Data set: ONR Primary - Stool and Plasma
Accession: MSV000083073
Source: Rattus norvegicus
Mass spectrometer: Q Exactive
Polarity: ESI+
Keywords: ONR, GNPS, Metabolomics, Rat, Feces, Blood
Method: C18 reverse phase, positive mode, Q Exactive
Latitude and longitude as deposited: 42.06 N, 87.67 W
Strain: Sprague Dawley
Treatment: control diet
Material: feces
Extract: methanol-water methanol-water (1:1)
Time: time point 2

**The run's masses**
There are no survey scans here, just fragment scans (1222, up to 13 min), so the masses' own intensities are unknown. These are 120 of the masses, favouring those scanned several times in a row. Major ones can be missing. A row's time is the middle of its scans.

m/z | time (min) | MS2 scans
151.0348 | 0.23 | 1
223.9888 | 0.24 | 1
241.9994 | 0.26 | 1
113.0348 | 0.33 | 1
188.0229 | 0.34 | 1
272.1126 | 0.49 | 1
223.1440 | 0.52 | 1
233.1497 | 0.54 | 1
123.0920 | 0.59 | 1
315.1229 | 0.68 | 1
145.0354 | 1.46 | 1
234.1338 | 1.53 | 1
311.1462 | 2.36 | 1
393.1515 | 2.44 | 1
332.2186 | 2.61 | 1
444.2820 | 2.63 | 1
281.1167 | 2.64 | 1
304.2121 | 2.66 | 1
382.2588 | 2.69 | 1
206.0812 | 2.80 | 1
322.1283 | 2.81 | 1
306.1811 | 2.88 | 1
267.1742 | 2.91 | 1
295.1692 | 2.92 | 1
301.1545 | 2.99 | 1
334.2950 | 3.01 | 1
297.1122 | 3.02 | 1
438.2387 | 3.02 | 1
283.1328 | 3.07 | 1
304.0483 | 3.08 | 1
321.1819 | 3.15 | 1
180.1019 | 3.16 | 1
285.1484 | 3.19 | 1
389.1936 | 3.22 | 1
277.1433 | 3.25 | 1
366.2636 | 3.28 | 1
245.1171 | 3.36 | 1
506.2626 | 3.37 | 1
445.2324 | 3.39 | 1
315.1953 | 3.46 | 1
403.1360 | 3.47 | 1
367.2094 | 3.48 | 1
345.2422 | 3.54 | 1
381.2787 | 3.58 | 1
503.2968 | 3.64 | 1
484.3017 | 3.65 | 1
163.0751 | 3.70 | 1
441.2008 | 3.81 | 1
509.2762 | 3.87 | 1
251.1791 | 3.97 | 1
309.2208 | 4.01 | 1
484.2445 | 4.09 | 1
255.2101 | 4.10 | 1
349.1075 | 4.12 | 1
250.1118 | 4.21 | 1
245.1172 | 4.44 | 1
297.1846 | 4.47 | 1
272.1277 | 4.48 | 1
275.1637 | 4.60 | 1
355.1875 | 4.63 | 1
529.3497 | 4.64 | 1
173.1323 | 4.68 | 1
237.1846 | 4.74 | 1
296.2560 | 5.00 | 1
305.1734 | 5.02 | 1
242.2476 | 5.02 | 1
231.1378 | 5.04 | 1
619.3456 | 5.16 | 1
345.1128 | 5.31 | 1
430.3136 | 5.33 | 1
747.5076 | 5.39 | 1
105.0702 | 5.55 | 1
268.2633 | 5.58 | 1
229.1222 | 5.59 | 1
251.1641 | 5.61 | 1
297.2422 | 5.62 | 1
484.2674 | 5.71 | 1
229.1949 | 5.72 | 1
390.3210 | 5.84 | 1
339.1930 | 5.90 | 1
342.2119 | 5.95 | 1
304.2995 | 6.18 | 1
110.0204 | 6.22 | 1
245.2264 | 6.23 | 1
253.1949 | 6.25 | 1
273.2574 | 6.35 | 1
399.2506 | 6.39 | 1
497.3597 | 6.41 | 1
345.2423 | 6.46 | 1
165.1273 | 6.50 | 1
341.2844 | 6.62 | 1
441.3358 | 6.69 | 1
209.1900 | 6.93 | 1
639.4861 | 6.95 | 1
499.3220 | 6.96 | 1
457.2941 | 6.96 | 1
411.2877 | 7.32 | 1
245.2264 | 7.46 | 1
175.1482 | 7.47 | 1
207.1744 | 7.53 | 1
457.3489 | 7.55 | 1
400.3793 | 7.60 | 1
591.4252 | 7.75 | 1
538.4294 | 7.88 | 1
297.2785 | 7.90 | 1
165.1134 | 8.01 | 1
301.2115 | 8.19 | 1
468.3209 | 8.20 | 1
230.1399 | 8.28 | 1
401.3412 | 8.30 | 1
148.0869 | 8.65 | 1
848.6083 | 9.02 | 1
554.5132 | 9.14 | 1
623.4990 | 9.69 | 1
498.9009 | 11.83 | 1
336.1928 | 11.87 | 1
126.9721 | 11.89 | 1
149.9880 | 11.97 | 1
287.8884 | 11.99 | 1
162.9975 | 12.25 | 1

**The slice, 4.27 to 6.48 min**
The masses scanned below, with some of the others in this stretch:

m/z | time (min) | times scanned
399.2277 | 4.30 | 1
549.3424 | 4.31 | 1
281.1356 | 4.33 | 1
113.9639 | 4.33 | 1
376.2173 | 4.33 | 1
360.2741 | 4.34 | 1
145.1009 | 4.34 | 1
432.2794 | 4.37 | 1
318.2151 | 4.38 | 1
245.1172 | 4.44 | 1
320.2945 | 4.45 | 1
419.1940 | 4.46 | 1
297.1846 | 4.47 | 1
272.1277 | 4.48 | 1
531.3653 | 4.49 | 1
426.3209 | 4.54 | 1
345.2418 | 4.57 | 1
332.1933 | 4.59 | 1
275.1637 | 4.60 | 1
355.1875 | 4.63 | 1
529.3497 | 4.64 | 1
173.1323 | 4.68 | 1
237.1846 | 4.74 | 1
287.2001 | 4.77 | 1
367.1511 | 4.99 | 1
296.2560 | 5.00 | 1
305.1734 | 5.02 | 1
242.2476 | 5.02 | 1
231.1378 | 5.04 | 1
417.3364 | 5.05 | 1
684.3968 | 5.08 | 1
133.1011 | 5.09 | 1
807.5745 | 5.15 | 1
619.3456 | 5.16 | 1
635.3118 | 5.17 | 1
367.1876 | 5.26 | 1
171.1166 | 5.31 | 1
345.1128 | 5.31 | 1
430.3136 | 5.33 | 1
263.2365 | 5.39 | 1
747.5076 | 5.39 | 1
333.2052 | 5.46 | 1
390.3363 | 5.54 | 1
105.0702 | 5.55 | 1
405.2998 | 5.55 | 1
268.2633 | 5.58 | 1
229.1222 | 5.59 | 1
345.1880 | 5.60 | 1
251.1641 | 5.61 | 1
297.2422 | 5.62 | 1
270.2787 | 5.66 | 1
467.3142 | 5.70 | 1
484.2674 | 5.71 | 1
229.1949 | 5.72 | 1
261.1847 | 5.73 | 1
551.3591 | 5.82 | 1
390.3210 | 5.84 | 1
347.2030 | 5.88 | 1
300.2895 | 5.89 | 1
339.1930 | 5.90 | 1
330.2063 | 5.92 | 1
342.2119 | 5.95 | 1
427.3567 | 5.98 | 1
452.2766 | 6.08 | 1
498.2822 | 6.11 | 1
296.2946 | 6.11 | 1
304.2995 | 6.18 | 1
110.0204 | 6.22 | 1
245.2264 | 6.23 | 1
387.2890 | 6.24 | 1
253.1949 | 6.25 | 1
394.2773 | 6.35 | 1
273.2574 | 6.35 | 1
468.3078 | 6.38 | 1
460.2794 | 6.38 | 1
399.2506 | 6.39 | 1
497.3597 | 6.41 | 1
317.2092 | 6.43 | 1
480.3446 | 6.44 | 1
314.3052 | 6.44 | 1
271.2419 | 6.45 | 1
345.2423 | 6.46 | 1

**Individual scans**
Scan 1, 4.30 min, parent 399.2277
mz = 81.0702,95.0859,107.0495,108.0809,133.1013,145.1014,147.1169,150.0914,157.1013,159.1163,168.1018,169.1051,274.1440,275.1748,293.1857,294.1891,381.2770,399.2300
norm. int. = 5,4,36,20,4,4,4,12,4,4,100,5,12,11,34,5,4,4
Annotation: Ion C23H31N2O4+, likely [M+H]+ of C23H30N2O4; structure open.
Assigned peaks:
- 81.0702 C6H9+
- 107.0495 C7H7O+
- 108.0809 C7H10N+
- 133.1013 C10H13+
- 145.1014 C11H13+
- 147.1169 C11H15+
- 150.0914 C9H12NO+
- 168.1018 C9H14NO2+
- 274.1440 C16H20NO3+
- 293.1857 C16H25N2O3+
- 399.2300 C23H31N2O4+ precursor

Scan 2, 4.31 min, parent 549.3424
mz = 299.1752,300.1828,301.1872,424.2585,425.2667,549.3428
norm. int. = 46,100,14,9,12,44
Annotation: Ion C32H45N4O4+, likely [M+H]+ of C32H44N4O4; structure open. A better scan would help confirm this.
Assigned peaks:
- 299.1752 C18H23N2O2+
- 300.1828 C18H24N2O2+•
- 425.2667 C25H35N3O3+•
- 549.3428 C32H45N4O4+ precursor

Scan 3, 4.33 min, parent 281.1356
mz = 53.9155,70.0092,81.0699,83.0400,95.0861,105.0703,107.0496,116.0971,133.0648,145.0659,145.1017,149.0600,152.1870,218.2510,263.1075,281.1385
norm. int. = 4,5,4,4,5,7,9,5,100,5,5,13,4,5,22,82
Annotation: Low-mass fragments fit 145.1017 C11H13+, 105.0703 C8H9+, 95.0861 C7H11+. Formula: undetermined. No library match.

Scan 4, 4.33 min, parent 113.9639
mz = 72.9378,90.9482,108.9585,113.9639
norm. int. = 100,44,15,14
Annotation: Reads as iron adduct ion (FeC2H4NO+).

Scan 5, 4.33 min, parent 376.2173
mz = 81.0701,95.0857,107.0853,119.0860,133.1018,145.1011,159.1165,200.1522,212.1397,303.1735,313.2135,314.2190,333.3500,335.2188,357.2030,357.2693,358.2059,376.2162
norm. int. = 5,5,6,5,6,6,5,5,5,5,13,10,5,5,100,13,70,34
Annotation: Composition C20H32NaO5+; not identified further. The selected precursor is its M+1 isotope peak.

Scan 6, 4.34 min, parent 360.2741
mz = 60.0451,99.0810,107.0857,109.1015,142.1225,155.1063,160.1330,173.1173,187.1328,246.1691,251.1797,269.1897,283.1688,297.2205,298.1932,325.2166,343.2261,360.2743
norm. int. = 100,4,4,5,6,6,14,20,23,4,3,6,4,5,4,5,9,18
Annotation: Ion C19H38NO5+, likely [M+H]+ of C19H37NO5; structure open.
Assigned peaks:
- 60.0451 C2H6NO+
- 99.0810 C6H11O+
- 109.1015 C8H13+
- 142.1225 C8H16NO+
- 155.1063 C9H15O2+
- 160.1330 C8H18NO2+
- 173.1173 C9H17O3+
- 187.1328 C10H19O3+
- 360.2743 C19H38NO5+ precursor

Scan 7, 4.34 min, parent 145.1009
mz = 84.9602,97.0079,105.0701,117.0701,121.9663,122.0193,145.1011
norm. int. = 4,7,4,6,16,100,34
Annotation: Composition C11H13+; not identified further. A better scan would help confirm this. Much of the strong signal is not assigned to this ion.

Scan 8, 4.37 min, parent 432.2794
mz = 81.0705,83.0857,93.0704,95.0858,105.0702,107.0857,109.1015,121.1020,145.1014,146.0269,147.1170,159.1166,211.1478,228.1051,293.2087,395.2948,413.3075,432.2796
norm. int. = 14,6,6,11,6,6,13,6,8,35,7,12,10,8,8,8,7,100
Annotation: Low-mass fragments fit 159.1166 C12H15+, 147.1170 C11H15+, 145.1014 C11H13+, 121.1020 C9H13+, 109.1015 C8H13+, 107.0857 C8H11+, 105.0702 C8H9+, 95.0858 C7H11+, 93.0704 C7H9+, 83.0857 C6H11+, 81.0705 C6H9+. Formula: undetermined. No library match.

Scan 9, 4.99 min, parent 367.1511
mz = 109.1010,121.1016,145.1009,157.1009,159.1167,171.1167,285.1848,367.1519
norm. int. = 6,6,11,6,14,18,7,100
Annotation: Tentative composition C20H24NaO5+.
Chance of each structure for C20H24O5 [M+Na]+:
- C=C(C)C1CCC23COC4(OO2)C2=C(C(=O)C(C)=CC1C23)C(O)C4C 11%
- not listed 89%
Assigned peaks:
- 109.1010 C8H13+
- 121.1016 C9H13+
- 145.1009 C11H13+
- 157.1009 C12H13+
- 159.1167 C12H15+
- 171.1167 C13H15+
- 367.1519 C20H24NaO5+ precursor

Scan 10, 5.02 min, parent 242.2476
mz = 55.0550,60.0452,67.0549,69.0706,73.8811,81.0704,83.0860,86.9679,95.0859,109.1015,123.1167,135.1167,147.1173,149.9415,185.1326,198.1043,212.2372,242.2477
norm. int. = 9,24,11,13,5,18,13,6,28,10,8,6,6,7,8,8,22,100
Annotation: Ion C15H32NO+, likely [M+H]+ of C15H31NO; structure open.
Chance of each structure for C15H31NO [M+H]+:
- 2-aminopentadec-4-en-1-ol, CCCCCCCCCCC=CCC(N)CO 40%
- 2-oxopentadecanylammonium chloride, CCCCCCCCCCCCCC(=O)CN 4%
- not listed 56%
Assigned peaks:
- 55.0550 C4H7+
- 60.0452 C2H6NO+
- 67.0549 C5H7+
- 69.0706 C5H9+
- 81.0704 C6H9+
- 83.0860 C6H11+
- 95.0859 C7H11+
- 109.1015 C8H13+
- 123.1167 C9H15+
- 212.2372 C14H30N+
- 242.2477 C15H32NO+ precursor

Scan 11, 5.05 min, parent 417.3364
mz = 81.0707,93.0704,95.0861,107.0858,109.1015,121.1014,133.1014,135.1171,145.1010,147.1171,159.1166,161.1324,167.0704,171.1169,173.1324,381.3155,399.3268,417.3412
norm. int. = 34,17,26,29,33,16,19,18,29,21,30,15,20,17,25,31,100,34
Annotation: Ion C27H45O3+, likely [M+H-2H2O]+ of C27H48O5; structure open.
Chance of each structure:
- Secalciferol, C=C1CCC(O)CC1=CC=C1CCCC2(C)C1CCC2C(C)CCC(O)C(C)(C)O as [M+H]+ 20%
- 3alpha,7alpha,12alpha-trihydroxy-5beta-cholestan-26-al, CC(C=O)CCCC(C)C1CCC2C3C(O)CC4CC(O)CCC4(C)C3CC(O)C12C as [M+H-H2O]+ 8%
- Latimerol, CC(CCCC(CO)CO)C1CCC2C3C(O)CC4CC(O)CCC4(C)C3CC(O)C12C as [M+H-2H2O]+ 6%
- Calcitriol, C=C1C(=CC=C2CCCC3(C)C2CCC3C(C)CCCC(C)(C)O)CC(O)CC1O as [M+H]+ 5%
- epoxy-7alpha-hydroxycholesterol, CC(CCC1OC1(C)C)C1CCC2C3C(O)C=C4CC(O)CCC4(C)C3CCC12C as [M+H]+ 3%
- not listed 58%
Assigned peaks:
- 81.0707 C6H9+
- 93.0704 C7H9+
- 95.0861 C7H11+
- 107.0858 C8H11+
- 109.1015 C8H13+
- 121.1014 C9H13+
- 133.1014 C10H13+
- 135.1171 C10H15+
- 145.1010 C11H13+
- 147.1171 C11H15+
- 159.1166 C12H15+
- 161.1324 C12H17+
- 167.0704 C9H11O3+
- 171.1169 C13H15+
- 173.1324 C13H17+
- 381.3155 C27H41O+
- 399.3268 C27H43O2+
- 417.3412 C27H45O3+ precursor

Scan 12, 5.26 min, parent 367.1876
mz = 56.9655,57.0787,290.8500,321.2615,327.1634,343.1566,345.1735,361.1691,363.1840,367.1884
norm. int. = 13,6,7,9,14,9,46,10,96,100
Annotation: Tentative composition C21H28NaO4+. A better scan would help confirm this. Much of the strong signal is not assigned to this ion.

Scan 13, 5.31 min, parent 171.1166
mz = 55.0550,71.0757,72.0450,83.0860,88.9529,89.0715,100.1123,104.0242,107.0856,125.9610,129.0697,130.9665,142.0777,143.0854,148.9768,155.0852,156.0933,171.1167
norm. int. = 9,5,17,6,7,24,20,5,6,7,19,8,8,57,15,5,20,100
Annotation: Composition C13H15+; not identified further. A better scan would help confirm this.
Assigned peaks:
- 55.0550 C4H7+
- 83.0860 C6H11+
- 107.0856 C8H11+
- 129.0697 C10H9+
- 142.0777 C11H10+•
- 143.0854 C11H11+
- 155.0852 C12H11+
- 156.0933 C12H12+•
- 171.1167 C13H15+ precursor

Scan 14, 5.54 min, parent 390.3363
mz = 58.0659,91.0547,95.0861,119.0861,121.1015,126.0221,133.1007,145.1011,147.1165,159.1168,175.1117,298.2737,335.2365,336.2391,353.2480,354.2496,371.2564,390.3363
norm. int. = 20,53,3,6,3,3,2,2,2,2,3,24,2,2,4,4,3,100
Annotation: Ion C25H44NO2+, likely [M]+ of C25H44NO2; structure open.
Chance of each structure for C25H44NO2 [M]+:
- C[N+](C)(CCCCCCCCCCCCCCCC(=O)O)Cc1ccccc1 (in silico) 20%
- COC(=O)CCCCCCCCCCCCCC[N+](C)(C)Cc1ccccc1 (in silico) 3%
- not listed 77%
Assigned peaks:
- 58.0659 C3H8N+
- 91.0547 C7H7+
- 95.0861 C7H11+
- 119.0861 C9H11+
- 121.1015 C9H13+
- 133.1007 C10H13+
- 145.1011 C11H13+
- 147.1165 C11H15+
- 159.1168 C12H15+
- 175.1117 C12H15O+
- 298.2737 C18H36NO2+
- 390.3363 C25H44NO2+ precursor

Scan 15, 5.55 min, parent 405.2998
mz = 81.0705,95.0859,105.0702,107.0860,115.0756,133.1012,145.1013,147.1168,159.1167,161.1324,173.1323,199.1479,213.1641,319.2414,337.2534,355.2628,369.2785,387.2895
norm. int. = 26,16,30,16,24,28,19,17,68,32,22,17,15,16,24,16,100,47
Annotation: Composition C25H41O4+; not identified further.
Assigned peaks:
- 81.0705 C6H9+
- 95.0859 C7H11+
- 105.0702 C8H9+
- 107.0860 C8H11+
- 115.0756 C6H11O2+
- 133.1012 C10H13+
- 145.1013 C11H13+
- 147.1168 C11H15+
- 159.1167 C12H15+
- 161.1324 C12H17+
- 173.1323 C13H17+
- 199.1479 C15H19+
- 213.1641 C16H21+
- 337.2534 C24H33O+
- 355.2628 C24H35O2+
- 369.2785 C25H37O2+
- 387.2895 C25H39O3+

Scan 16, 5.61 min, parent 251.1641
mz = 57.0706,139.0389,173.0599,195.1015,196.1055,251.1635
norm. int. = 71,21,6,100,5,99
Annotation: Neutral formula C15H22O3 ([M+H]+); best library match 3,5-Di-Tert-Butyl-4-Hydroxybenzoic Acid, SMILES CC(C)(C)c1cc(C(=O)O)cc(C(C)(C)C)c1O. Stereochemistry is not determined.
Assigned peaks:
- 57.0706 C4H9+
- 139.0389 C7H7O3+
- 195.1015 C11H15O3+
- 251.1635 C15H23O3+ precursor

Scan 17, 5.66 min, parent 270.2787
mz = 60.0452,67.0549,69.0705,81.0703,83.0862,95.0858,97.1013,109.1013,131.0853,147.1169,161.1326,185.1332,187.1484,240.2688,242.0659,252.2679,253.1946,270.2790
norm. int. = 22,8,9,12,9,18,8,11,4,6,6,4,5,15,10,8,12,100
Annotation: Ion C17H36NO+, likely [M+H]+ of C17H35NO; structure open.
Chance of each structure for C17H35NO [M+H]+:
- 2-aminoheptadec-3-en-1-ol, CCCCCCCCCCCCCC=CC(N)CO 23%
- 1-deoxymethyl-3-dehydrosphinganine, CCCCCCCCCCCCCCCC(=O)CN 4%
- not listed 73%
Assigned peaks:
- 60.0452 C2H6NO+
- 67.0549 C5H7+
- 69.0705 C5H9+
- 81.0703 C6H9+
- 83.0862 C6H11+
- 95.0858 C7H11+
- 97.1013 C7H13+
- 109.1013 C8H13+
- 240.2688 C16H34N+
- 270.2790 C17H36NO+ precursor

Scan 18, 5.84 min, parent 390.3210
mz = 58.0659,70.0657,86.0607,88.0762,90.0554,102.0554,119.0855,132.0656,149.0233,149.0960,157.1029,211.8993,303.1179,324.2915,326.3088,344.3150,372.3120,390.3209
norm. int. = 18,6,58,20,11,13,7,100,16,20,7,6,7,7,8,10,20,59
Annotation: Ion C21H44NO5+, likely [M+H]+ of C21H43NO5; structure open.
Chance of each structure for C21H43NO5 [M+H]+:
- CCCCCCCCCCCCCCC(O)C(O)C(CO)NC(C)C(=O)O (in silico) 18%
- not listed 82%
Assigned peaks:
- 58.0659 C3H8N+
- 70.0657 C4H8N+
- 86.0607 C4H8NO+
- 88.0762 C4H10NO+
- 90.0554 C3H8NO2+
- 102.0554 C4H8NO2+
- 119.0855 C9H11+
- 132.0656 C5H10NO3+
- 149.0960 C10H13O+
- 324.2915 C20H38NO2+
- 372.3120 C21H42NO4+
- 390.3209 C21H44NO5+ precursor

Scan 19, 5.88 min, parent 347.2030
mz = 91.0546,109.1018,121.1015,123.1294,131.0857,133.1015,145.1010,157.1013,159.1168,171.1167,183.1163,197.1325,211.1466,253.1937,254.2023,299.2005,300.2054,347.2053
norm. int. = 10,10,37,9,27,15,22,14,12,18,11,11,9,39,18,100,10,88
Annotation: Neutral losses: CH4S to 299.2005. Low-mass fragments fit 171.1167 C13H15+, 159.1168 C12H15+, 157.1013 C12H13+, 145.1010 C11H13+, 133.1015 C10H13+, 131.0857 C10H11+, 121.1015 C9H13+, 109.1018 C8H13+, 91.0546 C7H7+. Formula: undetermined. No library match.

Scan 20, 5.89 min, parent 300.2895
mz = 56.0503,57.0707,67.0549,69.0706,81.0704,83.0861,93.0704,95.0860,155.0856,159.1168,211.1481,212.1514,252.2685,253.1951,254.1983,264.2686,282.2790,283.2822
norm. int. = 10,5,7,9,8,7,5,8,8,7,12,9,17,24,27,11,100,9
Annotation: Composition C18H38NO2+; not identified further.
Assigned peaks:
- 56.0503 C3H6N+
- 57.0707 C4H9+
- 67.0549 C5H7+
- 69.0706 C5H9+
- 81.0704 C6H9+
- 83.0861 C6H11+
- 93.0704 C7H9+
- 95.0860 C7H11+
- 252.2685 C17H34N+
- 264.2686 C18H34N+
- 282.2790 C18H36NO+

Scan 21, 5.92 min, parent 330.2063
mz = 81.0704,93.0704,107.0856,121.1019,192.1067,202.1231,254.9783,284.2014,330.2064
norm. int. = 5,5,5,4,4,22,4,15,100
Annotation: Ion C20H28NO3+, likely [M+H]+ of C20H27NO3; structure open.
Assigned peaks:
- 81.0704 C6H9+
- 93.0704 C7H9+
- 107.0856 C8H11+
- 121.1019 C9H13+
- 202.1231 C13H16NO+
- 284.2014 C19H26NO+
- 330.2064 C20H28NO3+ precursor

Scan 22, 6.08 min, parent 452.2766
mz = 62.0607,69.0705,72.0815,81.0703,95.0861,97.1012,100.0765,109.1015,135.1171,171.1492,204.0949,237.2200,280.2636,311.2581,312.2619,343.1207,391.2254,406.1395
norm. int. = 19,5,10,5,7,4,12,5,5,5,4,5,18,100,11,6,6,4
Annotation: Fragments are those of a lysophosphatidylethanolamine. Mass fits LPE 16:1, C21H42NO7P, as [M+H]+.
Assigned peaks:
- 62.0607 C2H8NO+
- 69.0705 C5H9+
- 72.0815 C4H10N+
- 81.0703 C6H9+
- 95.0861 C7H11+
- 97.1012 C7H13+
- 100.0765 C5H10NO+
- 109.1015 C8H13+
- 135.1171 C10H15+
- 280.2636 C18H34NO+
- 311.2581 C19H35O3+
- 391.2254 C19H36O6P+

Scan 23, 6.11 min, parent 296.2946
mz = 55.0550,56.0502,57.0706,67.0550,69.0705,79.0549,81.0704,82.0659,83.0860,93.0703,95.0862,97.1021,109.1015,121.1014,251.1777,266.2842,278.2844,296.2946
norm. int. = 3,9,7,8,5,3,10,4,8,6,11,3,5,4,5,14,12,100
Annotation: Composition C19H38NO+; not identified further.
Assigned peaks:
- 55.0550 C4H7+
- 56.0502 C3H6N+
- 57.0706 C4H9+
- 67.0550 C5H7+
- 69.0705 C5H9+
- 79.0549 C6H7+
- 81.0704 C6H9+
- 82.0659 C5H8N+
- 83.0860 C6H11+
- 93.0703 C7H9+
- 95.0862 C7H11+
- 97.1021 C7H13+
- 109.1015 C8H13+
- 121.1014 C9H13+
- 266.2842 C18H36N+
- 278.2844 C19H36N+
- 296.2946 C19H38NO+ precursor

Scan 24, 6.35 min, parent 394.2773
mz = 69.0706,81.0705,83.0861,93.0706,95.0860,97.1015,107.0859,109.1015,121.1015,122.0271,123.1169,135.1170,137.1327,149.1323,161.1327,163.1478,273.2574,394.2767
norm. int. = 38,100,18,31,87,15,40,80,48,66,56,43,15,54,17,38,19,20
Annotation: [M+H]+ of C23H39NO2S; best candidate, uncertain: S-geranylgeranyl-cysteine, CC(C)=CCCC(C)=CCCC(C)=CCCC(C)=CCSCC(N)C(=O)O.
Chance of each structure for C23H39NO2S [M+H]+:
- S-geranylgeranyl-cysteine, CC(C)=CCCC(C)=CCCC(C)=CCCC(C)=CCSCC(N)C(=O)O 58%
- CC(C)=CCCC(C)=CCC(C=C(C)CCC=C(C)C)SCC(N)C(=O)O 6%
- CC(C)=CCCC(C)=CCCC(C)=CCCC(C)=CCNC(CS)C(=O)O 5%
- CC(C)=CCCC(C)=CCCC(C)=CCCC(C)=CCOC(=O)C(N)CS 3%
- not listed 28%
Assigned peaks:
- 69.0706 C5H9+
- 81.0705 C6H9+
- 83.0861 C6H11+
- 93.0706 C7H9+
- 95.0860 C7H11+
- 97.1015 C7H13+
- 107.0859 C8H11+
- 109.1015 C8H13+
- 121.1015 C9H13+
- 122.0271 C3H8NO2S+
- 123.1169 C9H15+
- 135.1170 C10H15+
- 137.1327 C10H17+
- 149.1323 C11H17+
- 161.1327 C12H17+
- 163.1478 C12H19+
- 273.2574 C20H33+
- 394.2767 C23H40NO2S+ precursor

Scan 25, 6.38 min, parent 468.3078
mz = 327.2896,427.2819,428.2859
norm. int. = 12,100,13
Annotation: Neutral losses: C2H8NO4P to 327.2896. Tentative formulas, best first: C22H47NO7P+ 0.65. If C22H47NO7P+: fragments: 427.2819 C20H44O7P+, 327.2896 C20H39O3+. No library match.

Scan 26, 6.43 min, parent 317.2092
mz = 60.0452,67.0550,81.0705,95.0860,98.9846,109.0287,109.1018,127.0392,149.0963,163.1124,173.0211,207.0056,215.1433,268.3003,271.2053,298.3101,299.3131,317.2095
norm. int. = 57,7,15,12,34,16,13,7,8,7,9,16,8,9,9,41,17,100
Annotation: Tentative composition C18H30NaO3+. This ion alone may not settle the call.

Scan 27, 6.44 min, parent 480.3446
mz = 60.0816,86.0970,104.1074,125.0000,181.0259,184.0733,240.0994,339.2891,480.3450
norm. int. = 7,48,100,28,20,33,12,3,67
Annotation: Composition C24H51NO6P+; not identified further. Class: Glycerophospholipids.
Assigned peaks:
- 60.0816 C3H10N+
- 86.0970 C5H12N+
- 104.1074 C5H14NO+
- 125.0000 C2H6O4P+
- 181.0259 C5H10O5P+
- 184.0733 C5H15NO4P+
- 240.0994 C8H19NO5P+
- 480.3450 C24H51NO6P+ precursor

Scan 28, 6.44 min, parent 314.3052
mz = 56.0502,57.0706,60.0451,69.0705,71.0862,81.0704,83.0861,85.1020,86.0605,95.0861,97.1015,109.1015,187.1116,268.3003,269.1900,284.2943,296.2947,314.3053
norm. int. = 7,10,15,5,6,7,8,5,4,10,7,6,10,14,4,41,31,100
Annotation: Composition C19H40NO2+; not identified further.
Chance of each structure for C19H39NO2 [M+H]+:
- 2-amino-1-hydroxynonadecan-3-one, CCCCCCCCCCCCCCCCC(=O)C(N)CO 10%
- not listed 90%
Assigned peaks:
- 56.0502 C3H6N+
- 57.0706 C4H9+
- 60.0451 C2H6NO+
- 69.0705 C5H9+
- 71.0862 C5H11+
- 81.0704 C6H9+
- 83.0861 C6H11+
- 85.1020 C6H13+
- 86.0605 C4H8NO+
- 95.0861 C7H11+
- 97.1015 C7H13+
- 109.1015 C8H13+
- 268.3003 C18H38N+
- 296.2947 C19H38NO+
- 314.3053 C19H40NO2+ precursor

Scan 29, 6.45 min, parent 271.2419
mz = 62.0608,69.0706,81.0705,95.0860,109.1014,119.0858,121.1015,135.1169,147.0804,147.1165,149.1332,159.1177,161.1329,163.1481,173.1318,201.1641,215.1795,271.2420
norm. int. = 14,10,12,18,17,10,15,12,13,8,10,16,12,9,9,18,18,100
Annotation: Composition C20H31+; not identified further.
Assigned peaks:
- 69.0706 C5H9+
- 81.0705 C6H9+
- 95.0860 C7H11+
- 109.1014 C8H13+
- 119.0858 C9H11+
- 121.1015 C9H13+
- 135.1169 C10H15+
- 147.1165 C11H15+
- 149.1332 C11H17+
- 159.1177 C12H15+
- 161.1329 C12H17+
- 163.1481 C12H19+
- 201.1641 C15H21+
- 215.1795 C16H23+
- 271.2420 C20H31+ precursor

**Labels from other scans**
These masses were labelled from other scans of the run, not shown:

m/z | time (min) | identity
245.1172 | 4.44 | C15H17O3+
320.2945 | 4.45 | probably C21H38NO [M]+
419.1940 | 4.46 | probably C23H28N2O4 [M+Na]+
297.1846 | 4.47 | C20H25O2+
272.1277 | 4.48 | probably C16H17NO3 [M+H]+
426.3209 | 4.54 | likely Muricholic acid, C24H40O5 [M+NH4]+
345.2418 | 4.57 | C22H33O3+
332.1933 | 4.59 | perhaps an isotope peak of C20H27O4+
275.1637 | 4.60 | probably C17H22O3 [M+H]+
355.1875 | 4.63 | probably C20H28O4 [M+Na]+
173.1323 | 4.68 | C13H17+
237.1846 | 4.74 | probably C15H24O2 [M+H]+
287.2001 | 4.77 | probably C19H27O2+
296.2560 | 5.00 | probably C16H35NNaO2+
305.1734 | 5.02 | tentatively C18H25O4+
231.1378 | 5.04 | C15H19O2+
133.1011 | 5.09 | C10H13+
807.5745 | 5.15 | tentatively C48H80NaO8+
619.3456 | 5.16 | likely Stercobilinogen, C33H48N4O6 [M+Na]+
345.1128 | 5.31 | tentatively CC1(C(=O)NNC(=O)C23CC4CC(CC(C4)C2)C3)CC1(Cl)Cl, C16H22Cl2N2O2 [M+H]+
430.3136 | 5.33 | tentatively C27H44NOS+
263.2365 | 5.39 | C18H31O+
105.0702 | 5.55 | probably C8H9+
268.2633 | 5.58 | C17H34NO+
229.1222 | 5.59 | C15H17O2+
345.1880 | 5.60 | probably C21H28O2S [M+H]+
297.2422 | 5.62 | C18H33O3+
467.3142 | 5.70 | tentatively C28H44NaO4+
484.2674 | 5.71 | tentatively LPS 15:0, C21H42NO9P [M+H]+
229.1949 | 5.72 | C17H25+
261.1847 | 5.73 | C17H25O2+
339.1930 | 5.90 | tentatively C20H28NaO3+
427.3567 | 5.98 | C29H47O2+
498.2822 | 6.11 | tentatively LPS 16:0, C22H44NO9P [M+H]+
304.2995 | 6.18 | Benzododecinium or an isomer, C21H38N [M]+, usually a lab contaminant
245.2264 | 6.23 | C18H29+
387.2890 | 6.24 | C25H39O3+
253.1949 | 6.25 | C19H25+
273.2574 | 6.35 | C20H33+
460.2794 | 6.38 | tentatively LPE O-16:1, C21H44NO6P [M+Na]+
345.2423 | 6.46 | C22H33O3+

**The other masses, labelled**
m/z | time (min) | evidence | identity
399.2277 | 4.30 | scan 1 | probably C23H30N2O4 [M+H]+
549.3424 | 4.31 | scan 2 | probably C32H44N4O4 [M+H]+
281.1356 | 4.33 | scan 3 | unlabelled
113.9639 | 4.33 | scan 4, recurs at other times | probably an iron adduct ion (perhaps background, or a peak's tail)
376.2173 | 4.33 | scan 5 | perhaps an isotope peak of C20H32NaO5+
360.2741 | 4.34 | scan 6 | probably C19H37NO5 [M+H]+
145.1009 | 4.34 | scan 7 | probably C11H13+ (the spectrum may be mixed)
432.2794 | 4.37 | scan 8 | unlabelled
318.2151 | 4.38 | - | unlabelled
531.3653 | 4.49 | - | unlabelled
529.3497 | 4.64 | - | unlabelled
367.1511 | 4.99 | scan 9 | tentatively C20H24NaO5+
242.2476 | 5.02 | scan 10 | probably C15H31NO [M+H]+
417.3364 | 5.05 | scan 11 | probably C27H48O5 [M+H-2H2O]+
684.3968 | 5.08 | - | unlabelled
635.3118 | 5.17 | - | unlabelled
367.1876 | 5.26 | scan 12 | tentatively C21H28NaO4+ (the spectrum may be mixed)
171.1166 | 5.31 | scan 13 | probably C13H15+
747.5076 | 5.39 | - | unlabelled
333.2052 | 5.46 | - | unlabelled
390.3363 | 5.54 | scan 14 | probably C25H44NO2 [M]+
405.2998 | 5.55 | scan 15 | C25H41O4+
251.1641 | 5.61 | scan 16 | putatively 3,5-Di-Tert-Butyl-4-Hydroxybenzoic Acid, C15H22O3 [M+H]+, usually a lab contaminant
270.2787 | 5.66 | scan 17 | probably C17H35NO [M+H]+
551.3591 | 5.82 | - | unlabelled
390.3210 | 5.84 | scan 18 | probably C21H43NO5 [M+H]+
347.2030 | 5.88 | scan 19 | unlabelled
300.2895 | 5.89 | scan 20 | C18H38NO2+
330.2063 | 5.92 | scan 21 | probably C20H27NO3 [M+H]+
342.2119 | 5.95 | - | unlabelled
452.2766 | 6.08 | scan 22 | LPE 16:1, C21H42NO7P [M+H]+
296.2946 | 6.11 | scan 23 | C19H38NO+
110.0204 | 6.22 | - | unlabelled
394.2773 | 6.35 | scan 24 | tentatively S-geranylgeranyl-cysteine, C23H39NO2S [M+H]+
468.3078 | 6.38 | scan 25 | unlabelled
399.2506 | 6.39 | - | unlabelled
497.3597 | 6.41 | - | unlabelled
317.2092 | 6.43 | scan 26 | tentatively C18H30NaO3+
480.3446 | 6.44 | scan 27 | C24H51NO6P+
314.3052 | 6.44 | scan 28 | C19H40NO2+
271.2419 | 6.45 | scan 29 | C20H31+